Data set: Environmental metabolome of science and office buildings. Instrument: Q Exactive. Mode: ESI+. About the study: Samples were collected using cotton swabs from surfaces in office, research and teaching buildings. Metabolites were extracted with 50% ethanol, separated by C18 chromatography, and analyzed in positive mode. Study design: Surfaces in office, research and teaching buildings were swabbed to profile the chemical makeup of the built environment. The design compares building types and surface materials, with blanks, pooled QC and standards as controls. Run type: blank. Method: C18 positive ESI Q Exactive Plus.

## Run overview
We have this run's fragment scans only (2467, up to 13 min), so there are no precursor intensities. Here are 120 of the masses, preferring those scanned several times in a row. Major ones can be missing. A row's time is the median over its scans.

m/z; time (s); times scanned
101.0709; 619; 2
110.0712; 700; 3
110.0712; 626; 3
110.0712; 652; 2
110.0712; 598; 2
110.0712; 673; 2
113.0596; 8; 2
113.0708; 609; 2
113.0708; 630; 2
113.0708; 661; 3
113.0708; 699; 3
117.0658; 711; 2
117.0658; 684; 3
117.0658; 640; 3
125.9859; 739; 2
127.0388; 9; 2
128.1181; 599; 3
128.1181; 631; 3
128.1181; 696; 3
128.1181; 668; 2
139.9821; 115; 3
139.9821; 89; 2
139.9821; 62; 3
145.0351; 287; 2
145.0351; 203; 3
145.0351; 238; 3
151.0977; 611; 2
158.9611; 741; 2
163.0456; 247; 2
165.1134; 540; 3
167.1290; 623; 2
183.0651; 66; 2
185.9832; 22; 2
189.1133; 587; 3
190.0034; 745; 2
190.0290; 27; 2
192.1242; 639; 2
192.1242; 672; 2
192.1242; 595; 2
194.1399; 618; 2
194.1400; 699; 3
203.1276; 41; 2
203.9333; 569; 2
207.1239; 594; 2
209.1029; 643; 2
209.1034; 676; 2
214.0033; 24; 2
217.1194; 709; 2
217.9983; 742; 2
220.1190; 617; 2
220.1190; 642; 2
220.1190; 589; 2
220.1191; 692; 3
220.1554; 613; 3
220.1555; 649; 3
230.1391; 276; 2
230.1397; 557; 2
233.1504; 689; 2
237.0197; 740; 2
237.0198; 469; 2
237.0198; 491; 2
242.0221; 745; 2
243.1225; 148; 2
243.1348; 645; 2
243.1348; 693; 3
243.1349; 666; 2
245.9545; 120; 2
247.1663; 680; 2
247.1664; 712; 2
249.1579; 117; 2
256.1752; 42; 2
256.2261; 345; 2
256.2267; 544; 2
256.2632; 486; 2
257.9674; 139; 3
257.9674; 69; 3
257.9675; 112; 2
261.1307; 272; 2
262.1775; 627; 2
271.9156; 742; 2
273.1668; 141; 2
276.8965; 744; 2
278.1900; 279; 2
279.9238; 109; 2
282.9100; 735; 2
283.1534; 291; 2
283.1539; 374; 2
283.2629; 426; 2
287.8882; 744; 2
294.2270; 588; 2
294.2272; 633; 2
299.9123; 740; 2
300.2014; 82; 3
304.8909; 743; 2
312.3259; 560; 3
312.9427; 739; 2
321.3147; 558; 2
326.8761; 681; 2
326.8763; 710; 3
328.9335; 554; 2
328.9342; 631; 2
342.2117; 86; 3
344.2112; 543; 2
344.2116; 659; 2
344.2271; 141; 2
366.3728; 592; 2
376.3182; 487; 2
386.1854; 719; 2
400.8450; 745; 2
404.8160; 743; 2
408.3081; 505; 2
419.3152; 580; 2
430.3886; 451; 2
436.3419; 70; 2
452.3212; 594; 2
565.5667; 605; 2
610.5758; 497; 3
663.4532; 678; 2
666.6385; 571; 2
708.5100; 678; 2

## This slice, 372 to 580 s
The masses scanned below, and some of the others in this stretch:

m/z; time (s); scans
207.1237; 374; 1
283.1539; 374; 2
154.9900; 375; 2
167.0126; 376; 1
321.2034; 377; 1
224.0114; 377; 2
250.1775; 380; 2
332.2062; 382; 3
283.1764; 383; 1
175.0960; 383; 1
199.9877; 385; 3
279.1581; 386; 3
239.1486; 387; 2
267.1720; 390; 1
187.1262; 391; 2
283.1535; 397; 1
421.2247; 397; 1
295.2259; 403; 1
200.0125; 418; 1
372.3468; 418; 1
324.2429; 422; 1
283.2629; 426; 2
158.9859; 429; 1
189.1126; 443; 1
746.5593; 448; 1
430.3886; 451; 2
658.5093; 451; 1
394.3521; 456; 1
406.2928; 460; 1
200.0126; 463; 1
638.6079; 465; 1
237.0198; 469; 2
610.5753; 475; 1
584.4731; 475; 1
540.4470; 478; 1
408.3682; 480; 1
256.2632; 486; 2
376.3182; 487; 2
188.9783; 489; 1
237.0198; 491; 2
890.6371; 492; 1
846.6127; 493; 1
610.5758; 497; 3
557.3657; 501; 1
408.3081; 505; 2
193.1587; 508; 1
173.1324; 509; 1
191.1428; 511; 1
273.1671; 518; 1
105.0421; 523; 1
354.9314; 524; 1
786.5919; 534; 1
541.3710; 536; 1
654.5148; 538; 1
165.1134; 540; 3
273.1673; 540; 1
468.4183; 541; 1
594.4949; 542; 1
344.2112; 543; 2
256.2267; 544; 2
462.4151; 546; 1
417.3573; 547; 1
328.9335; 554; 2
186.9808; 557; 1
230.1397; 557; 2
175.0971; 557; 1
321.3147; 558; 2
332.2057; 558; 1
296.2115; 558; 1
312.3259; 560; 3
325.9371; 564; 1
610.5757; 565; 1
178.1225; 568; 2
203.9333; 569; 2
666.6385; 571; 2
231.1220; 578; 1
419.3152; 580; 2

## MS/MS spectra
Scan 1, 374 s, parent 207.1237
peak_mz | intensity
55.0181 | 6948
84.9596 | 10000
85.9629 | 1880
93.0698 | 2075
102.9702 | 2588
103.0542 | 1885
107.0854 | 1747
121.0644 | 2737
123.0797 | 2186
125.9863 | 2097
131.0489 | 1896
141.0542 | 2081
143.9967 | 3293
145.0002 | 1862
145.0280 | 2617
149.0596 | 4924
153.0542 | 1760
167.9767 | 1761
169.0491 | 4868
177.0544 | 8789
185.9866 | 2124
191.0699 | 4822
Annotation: No confident match or formula.

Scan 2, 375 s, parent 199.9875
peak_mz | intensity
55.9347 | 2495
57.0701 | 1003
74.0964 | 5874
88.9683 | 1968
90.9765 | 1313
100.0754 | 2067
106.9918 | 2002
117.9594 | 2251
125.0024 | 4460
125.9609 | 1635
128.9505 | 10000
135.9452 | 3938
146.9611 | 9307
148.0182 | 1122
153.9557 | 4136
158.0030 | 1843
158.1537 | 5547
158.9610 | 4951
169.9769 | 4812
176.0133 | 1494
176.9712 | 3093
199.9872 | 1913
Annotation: Probably not a sample metabolite as such: iron adduct ion, FeC5H8N2O3+. (p = 0.93)

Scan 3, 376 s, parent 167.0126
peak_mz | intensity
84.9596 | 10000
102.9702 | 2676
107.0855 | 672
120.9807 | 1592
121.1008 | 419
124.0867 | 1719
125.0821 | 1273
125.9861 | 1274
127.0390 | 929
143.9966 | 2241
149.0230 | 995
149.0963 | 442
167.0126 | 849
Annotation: Likely inorganic or metal-containing ion. (p = 0.80)

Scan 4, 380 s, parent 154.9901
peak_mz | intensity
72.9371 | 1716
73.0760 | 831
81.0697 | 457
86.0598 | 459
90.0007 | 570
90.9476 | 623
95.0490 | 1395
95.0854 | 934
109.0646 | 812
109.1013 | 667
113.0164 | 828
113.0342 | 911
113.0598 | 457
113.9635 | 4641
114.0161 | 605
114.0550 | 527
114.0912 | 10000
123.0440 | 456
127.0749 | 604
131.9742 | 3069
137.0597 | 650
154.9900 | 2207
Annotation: Not annotated.

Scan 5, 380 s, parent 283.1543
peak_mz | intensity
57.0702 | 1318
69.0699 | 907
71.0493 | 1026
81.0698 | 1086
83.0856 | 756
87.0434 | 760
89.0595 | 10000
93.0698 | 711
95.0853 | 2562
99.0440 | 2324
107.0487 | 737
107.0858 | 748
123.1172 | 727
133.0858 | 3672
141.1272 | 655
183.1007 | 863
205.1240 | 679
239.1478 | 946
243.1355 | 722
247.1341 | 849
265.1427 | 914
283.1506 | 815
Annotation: C15H23O5+; most likely C15H22O5 as [M+H]+. No structure assigned. This scan alone may not settle the call. (p = 0.80)

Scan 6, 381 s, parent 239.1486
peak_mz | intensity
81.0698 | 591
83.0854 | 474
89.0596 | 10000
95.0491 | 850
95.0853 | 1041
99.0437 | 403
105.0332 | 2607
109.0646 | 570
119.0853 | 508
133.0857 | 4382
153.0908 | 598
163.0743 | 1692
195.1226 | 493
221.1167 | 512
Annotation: Fragment formulas: 133.0857 C6H13O3+, 105.0332 C7H5O+, 89.0596 C4H9O2+. Tentatively pentaethylene glycol, OCCOCCOCCOCCOCCO or a related isomer (C10H22O6, [M+H]+). (p = 0.70). Class: Organooxygen compounds.
Possible structures for C10H22O6 [M+H]+ (probability):
pentaethylene glycol, OCCOCCOCCOCCOCCO: 0.31
not listed: 0.69

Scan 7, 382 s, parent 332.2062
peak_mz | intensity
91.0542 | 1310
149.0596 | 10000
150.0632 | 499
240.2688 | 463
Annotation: Tentative composition C16H30NO6+. The call may need more than this one scan. (p = 0.81)

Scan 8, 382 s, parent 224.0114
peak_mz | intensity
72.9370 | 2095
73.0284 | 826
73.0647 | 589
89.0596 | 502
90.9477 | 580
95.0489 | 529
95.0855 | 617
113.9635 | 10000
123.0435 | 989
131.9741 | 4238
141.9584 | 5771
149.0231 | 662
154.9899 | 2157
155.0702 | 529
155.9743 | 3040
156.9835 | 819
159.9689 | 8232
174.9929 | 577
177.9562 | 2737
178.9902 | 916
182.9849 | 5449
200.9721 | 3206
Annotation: Probably not a sample metabolite as such: iron adduct ion, FeC7H10N3O2+. (p = 0.86)

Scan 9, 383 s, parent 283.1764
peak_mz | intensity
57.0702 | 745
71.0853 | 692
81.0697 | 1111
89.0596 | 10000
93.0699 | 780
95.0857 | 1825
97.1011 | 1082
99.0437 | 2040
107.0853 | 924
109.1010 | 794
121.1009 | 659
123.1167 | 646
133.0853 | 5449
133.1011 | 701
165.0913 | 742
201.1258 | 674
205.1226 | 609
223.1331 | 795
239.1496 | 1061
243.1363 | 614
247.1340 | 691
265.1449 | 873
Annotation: Ranked ion formulas (unconfirmed): C13H23N4O3+ 0.77. Top candidate: [M+H]+ of C13H22N4O3. Assuming C13H23N4O3+: peaks explained: 239.1496 C11H19N4O2+, 107.0853 C8H11+, 99.0437 C5H7O2+, 97.1011 C7H13+, 95.0857 C7H11+, 81.0697 C6H9+.

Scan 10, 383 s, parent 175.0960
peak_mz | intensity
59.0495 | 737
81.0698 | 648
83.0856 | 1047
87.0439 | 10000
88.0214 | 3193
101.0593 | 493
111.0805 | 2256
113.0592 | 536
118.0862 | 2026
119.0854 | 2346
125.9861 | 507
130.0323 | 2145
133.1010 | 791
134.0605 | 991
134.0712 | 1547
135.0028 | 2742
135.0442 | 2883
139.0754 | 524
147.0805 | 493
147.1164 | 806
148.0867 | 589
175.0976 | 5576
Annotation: Mass differences fit CH2O2 + H2O to 111.0805. Peaks explained: 111.0805 C7H11O+, 87.0439 C4H7O2+, 83.0856 C6H11+, 59.0495 C3H7O+. C8H15O4+; most likely C8H14O4 as [M+H]+. No structure assigned.

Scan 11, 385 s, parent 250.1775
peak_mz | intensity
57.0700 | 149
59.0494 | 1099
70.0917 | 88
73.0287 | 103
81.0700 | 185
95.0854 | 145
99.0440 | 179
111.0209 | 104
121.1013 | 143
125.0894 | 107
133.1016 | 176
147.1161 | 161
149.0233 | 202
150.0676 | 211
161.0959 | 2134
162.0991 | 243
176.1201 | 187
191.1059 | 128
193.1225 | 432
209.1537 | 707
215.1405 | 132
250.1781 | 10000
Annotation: Ion formula C13H25NNaO2+; adduct and structure open. This ion alone may not settle the call.

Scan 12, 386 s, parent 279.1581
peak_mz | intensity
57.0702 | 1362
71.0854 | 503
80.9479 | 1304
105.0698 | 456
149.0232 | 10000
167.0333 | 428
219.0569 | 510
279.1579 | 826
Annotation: Peaks explained: 149.0232 C8H5O3+, 57.0702 C4H9+. Tentatively Dibutyl phthalate, CCCCOC(=O)c1ccccc1C(=O)OCCCC or a related isomer (C16H22O4, [M+H]+). (p = 0.64) Class: Benzene and substituted derivatives.

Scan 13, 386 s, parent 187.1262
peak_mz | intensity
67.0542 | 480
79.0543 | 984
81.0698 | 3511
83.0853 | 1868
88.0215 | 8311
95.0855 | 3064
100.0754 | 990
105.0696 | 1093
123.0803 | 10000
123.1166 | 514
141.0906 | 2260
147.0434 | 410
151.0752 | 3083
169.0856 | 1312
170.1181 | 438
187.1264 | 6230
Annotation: Fragment formulas: 95.0855 C7H11+, 88.0215 C3H6NS+, 83.0853 C6H11+, 81.0698 C6H9+. Tentative composition C9H19N2S+.

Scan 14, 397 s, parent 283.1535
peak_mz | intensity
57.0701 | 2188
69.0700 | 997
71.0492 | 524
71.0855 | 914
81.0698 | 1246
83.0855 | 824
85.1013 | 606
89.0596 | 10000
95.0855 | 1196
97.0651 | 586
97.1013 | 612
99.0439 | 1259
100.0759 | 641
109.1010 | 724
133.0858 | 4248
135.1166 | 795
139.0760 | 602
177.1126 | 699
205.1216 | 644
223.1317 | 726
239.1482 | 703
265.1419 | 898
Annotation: Peaks explained: 133.0858 C6H13O3+, 99.0439 C5H7O2+, 95.0855 C7H11+, 89.0596 C4H9O2+, 81.0698 C6H9+, 57.0701 C4H9+. C15H23O5+; most likely C15H22O5 as [M+H]+. No structure assigned. (p = 0.88)

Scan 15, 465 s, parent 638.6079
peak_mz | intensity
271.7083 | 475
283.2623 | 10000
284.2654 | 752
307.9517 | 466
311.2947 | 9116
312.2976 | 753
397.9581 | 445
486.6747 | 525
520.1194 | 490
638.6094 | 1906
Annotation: Peaks explained: 311.2947 C20H39O2+, 283.2623 C18H35O2+. Tentative composition C40H80NO4+. (p = 0.85)

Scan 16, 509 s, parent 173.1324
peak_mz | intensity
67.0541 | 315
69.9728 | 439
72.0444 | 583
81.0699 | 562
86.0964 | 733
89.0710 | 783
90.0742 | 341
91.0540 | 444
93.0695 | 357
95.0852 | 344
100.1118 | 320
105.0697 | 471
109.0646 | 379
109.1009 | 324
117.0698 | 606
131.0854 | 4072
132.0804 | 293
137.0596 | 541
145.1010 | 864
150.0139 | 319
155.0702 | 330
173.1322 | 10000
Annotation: Mass differences fit C2H4 to 145.1010, C3H6 to 131.0854, C4H8 to 117.0698, C5H8 to 105.0697. Small ions: 145.1010 C11H13+, 131.0854 C10H11+, 117.0698 C9H9+, 105.0697 C8H9+, 81.0699 C6H9+.

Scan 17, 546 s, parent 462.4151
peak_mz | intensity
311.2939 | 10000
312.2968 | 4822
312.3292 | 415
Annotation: Ion formula C26H56NO5+; adduct and structure open. This scan alone may not settle the call. Some main peaks are unassigned, so the spectrum may be mixed.

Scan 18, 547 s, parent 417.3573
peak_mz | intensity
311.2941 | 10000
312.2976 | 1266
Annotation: Tentatively 2-[2-(2-hydroxyethoxy)ethoxy]ethyl octadecanoate, CCCCCCCCCCCCCCCCCC(=O)OCCOCCOCCO or a related isomer (C24H48O5, [M+H]+). (p = 0.50). Class: Fatty Acyls.
Possible structures for C24H48O5 [M+H]+ (probability):
2-[2-(2-hydroxyethoxy)ethoxy]ethyl octadecanoate, CCCCCCCCCCCCCCCCCC(=O)OCCOCCOCCO: 0.35
2-[2-(2-hydroxyethoxy)ethoxy]ethyl 16-methylheptadecanoate, CC(C)CCCCCCCCCCCCCCC(=O)OCCOCCOCCO: 0.13
not listed: 0.52

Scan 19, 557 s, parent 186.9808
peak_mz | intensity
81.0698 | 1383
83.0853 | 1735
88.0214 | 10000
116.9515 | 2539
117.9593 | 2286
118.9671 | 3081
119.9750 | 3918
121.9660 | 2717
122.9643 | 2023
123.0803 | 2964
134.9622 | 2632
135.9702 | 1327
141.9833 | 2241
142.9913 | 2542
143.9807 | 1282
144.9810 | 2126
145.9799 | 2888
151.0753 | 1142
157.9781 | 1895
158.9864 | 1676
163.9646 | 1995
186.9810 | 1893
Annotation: Likely inorganic or metal-containing ion. (p = 0.80)

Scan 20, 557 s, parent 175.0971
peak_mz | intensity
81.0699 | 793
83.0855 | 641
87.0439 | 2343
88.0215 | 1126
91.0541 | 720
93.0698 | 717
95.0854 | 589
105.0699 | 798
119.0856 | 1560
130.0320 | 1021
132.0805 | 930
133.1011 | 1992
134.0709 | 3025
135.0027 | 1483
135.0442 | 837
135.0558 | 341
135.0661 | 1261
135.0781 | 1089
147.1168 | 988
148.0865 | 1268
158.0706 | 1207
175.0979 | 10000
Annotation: Mass differences fit NH3 to 158.0706, HCN to 148.0865. Ion formula C9H11N4+; adduct and structure open. This scan alone may not settle the call.

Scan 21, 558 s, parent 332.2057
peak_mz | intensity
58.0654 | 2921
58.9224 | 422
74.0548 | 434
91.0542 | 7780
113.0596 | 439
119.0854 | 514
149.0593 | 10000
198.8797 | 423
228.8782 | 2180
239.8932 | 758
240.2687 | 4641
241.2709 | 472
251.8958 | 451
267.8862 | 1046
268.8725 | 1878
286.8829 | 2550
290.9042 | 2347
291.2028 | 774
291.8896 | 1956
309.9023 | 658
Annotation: Small ions: 119.0854 C9H11+, 91.0542 C7H7+, 58.0654 C3H8N+. Commonly read as 91.0542 (benzyl or tropylium), though other structures fit.

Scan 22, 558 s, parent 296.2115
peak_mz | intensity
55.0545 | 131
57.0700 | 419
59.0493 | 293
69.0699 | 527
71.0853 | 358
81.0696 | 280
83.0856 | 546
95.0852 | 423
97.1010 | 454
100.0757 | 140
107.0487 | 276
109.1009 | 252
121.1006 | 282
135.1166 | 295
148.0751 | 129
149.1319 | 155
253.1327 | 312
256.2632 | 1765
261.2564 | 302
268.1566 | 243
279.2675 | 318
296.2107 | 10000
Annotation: Small ions: 97.1010 C7H13+, 95.0852 C7H11+, 83.0856 C6H11+, 69.0699 C5H9+, 57.0700 C4H9+.

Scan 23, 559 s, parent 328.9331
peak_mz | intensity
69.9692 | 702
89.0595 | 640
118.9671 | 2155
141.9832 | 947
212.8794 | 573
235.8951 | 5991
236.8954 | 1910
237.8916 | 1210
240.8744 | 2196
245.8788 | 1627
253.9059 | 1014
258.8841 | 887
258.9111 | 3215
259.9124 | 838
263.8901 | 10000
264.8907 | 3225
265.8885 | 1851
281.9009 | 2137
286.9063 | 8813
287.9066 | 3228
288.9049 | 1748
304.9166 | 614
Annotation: Likely inorganic or metal-containing ion. (p = 0.80)

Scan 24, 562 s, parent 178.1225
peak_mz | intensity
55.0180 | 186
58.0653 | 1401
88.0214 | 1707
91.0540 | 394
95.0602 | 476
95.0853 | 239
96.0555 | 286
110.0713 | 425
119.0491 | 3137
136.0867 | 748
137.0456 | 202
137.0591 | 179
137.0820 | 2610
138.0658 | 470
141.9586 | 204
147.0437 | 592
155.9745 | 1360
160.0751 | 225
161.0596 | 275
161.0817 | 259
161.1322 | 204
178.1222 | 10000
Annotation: Mass differences fit C3H9N to 119.0491. Assigned ions: 119.0491 C8H7O+, 95.0853 C7H11+, 91.0540 C7H7+, 58.0653 C3H8N+. C11H16NO+; most likely C11H16NO as [M]+. No structure assigned.

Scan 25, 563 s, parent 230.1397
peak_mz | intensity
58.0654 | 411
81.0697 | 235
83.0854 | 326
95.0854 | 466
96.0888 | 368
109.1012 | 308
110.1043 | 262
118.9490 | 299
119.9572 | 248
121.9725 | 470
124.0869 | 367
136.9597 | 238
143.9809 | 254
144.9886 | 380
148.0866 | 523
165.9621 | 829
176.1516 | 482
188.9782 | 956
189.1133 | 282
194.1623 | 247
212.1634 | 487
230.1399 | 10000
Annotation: Ion formula C12H16N5+; adduct and structure open. This scan alone may not settle the call.

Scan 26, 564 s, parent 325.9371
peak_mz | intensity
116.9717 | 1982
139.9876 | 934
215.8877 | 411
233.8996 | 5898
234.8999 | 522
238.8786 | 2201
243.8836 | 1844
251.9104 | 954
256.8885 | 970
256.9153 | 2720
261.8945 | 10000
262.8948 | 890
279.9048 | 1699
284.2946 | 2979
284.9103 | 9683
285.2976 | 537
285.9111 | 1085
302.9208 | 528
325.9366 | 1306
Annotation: Likely inorganic or metal-containing ion. (p = 0.80)

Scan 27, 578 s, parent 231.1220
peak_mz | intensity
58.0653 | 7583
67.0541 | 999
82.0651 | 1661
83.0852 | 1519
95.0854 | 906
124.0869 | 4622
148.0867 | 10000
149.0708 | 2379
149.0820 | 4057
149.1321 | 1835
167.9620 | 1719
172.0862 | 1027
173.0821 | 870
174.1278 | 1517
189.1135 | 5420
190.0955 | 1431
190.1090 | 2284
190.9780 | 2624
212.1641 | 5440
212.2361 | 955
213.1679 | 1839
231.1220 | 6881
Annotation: Small ions: 149.0820 C7H9N4+, 148.0867 C8H10N3+, 124.0869 C6H10N3+, 82.0651 C5H8N+, 58.0653 C3H8N+.

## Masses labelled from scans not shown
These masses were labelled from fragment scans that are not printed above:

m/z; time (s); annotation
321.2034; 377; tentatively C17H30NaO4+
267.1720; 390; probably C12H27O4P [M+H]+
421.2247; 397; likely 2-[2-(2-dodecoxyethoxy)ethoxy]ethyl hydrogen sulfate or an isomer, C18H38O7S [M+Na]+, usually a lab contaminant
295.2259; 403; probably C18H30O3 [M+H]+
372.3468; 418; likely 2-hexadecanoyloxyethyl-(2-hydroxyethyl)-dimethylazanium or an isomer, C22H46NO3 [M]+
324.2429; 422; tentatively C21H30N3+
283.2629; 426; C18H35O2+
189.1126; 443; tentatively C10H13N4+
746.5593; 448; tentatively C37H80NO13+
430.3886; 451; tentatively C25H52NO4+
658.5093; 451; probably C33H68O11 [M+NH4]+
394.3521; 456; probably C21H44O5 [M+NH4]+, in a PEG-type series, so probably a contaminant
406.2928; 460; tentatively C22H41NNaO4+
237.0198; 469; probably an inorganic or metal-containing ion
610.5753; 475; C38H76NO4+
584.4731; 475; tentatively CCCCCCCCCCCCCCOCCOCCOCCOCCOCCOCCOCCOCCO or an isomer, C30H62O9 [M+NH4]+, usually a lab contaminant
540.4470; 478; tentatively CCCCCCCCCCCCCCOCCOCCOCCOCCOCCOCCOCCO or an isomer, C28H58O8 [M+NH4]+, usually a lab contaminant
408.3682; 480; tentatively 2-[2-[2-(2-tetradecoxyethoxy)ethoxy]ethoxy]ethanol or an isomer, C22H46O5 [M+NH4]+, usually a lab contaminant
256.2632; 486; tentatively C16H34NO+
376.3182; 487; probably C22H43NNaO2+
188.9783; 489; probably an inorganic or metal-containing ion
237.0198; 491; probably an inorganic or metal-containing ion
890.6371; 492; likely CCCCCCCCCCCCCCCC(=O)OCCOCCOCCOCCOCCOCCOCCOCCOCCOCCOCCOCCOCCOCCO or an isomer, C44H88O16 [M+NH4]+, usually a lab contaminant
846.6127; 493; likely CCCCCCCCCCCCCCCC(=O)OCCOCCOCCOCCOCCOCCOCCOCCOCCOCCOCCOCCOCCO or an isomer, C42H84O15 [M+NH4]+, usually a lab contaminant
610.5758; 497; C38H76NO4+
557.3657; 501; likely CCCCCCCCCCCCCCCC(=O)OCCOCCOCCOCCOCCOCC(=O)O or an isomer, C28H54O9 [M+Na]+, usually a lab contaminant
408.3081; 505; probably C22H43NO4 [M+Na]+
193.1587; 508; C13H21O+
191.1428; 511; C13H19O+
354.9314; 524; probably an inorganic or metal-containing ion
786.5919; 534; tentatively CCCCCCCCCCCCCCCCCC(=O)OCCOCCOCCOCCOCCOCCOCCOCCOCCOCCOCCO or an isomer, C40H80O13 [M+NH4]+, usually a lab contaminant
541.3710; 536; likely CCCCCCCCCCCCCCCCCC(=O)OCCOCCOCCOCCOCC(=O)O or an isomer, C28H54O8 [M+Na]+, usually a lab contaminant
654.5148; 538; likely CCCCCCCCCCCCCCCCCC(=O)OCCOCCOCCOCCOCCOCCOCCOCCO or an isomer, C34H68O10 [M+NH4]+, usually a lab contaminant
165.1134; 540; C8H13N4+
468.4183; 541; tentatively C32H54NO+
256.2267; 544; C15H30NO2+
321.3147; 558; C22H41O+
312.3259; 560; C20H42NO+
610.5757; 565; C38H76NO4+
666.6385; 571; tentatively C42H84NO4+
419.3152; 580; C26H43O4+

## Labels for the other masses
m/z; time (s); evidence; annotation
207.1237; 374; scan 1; no label
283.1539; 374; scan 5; probably C15H22O5 [M+H]+
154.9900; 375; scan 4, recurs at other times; no label (perhaps background, or a peak's tail)
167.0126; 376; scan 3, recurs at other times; probably an inorganic or metal-containing ion (perhaps background, or a peak's tail)
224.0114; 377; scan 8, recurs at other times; probably an iron adduct ion (perhaps background, or a peak's tail)
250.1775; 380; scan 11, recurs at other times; probably C13H25NNaO2+ (perhaps background, or a peak's tail)
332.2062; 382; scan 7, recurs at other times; tentatively C16H30NO6+ (perhaps background, or a peak's tail)
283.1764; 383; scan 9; no label
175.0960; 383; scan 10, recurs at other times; probably C8H14O4 [M+H]+ (perhaps background, or a peak's tail)
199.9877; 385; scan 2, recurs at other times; probably an iron adduct ion (perhaps background, or a peak's tail)
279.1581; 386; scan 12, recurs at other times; tentatively Dibutyl phthalate or an isomer, C16H22O4 [M+H]+, usually a lab contaminant (perhaps background, or a peak's tail)
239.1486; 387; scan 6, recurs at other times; tentatively pentaethylene glycol or an isomer, C10H22O6 [M+H]+, usually a lab contaminant (perhaps background, or a peak's tail)
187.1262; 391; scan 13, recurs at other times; tentatively C9H19N2S+ (perhaps background, or a peak's tail)
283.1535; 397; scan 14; probably C15H22O5 [M+H]+
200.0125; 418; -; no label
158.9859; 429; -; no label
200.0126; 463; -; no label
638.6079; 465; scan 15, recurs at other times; tentatively C40H80NO4+ (perhaps background, or a peak's tail)
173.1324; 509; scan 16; no label
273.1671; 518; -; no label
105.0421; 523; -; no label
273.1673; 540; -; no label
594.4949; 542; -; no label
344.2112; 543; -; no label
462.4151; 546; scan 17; probably C26H56NO5+ (the spectrum may be mixed)
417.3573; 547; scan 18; tentatively 2-[2-(2-hydroxyethoxy)ethoxy]ethyl octadecanoate or an isomer, C24H48O5 [M+H]+, usually a lab contaminant
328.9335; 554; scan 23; probably an inorganic or metal-containing ion
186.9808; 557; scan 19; probably an inorganic or metal-containing ion
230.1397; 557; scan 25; probably C12H16N5+
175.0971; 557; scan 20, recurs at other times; probably C9H11N4+ (perhaps background, or a peak's tail)
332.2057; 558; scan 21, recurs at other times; no label (perhaps background, or a peak's tail)
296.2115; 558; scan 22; no label
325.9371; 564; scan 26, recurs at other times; probably an inorganic or metal-containing ion (perhaps background, or a peak's tail)
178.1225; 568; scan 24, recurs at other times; probably C11H16NO [M]+ (perhaps background, or a peak's tail)
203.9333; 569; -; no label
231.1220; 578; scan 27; no label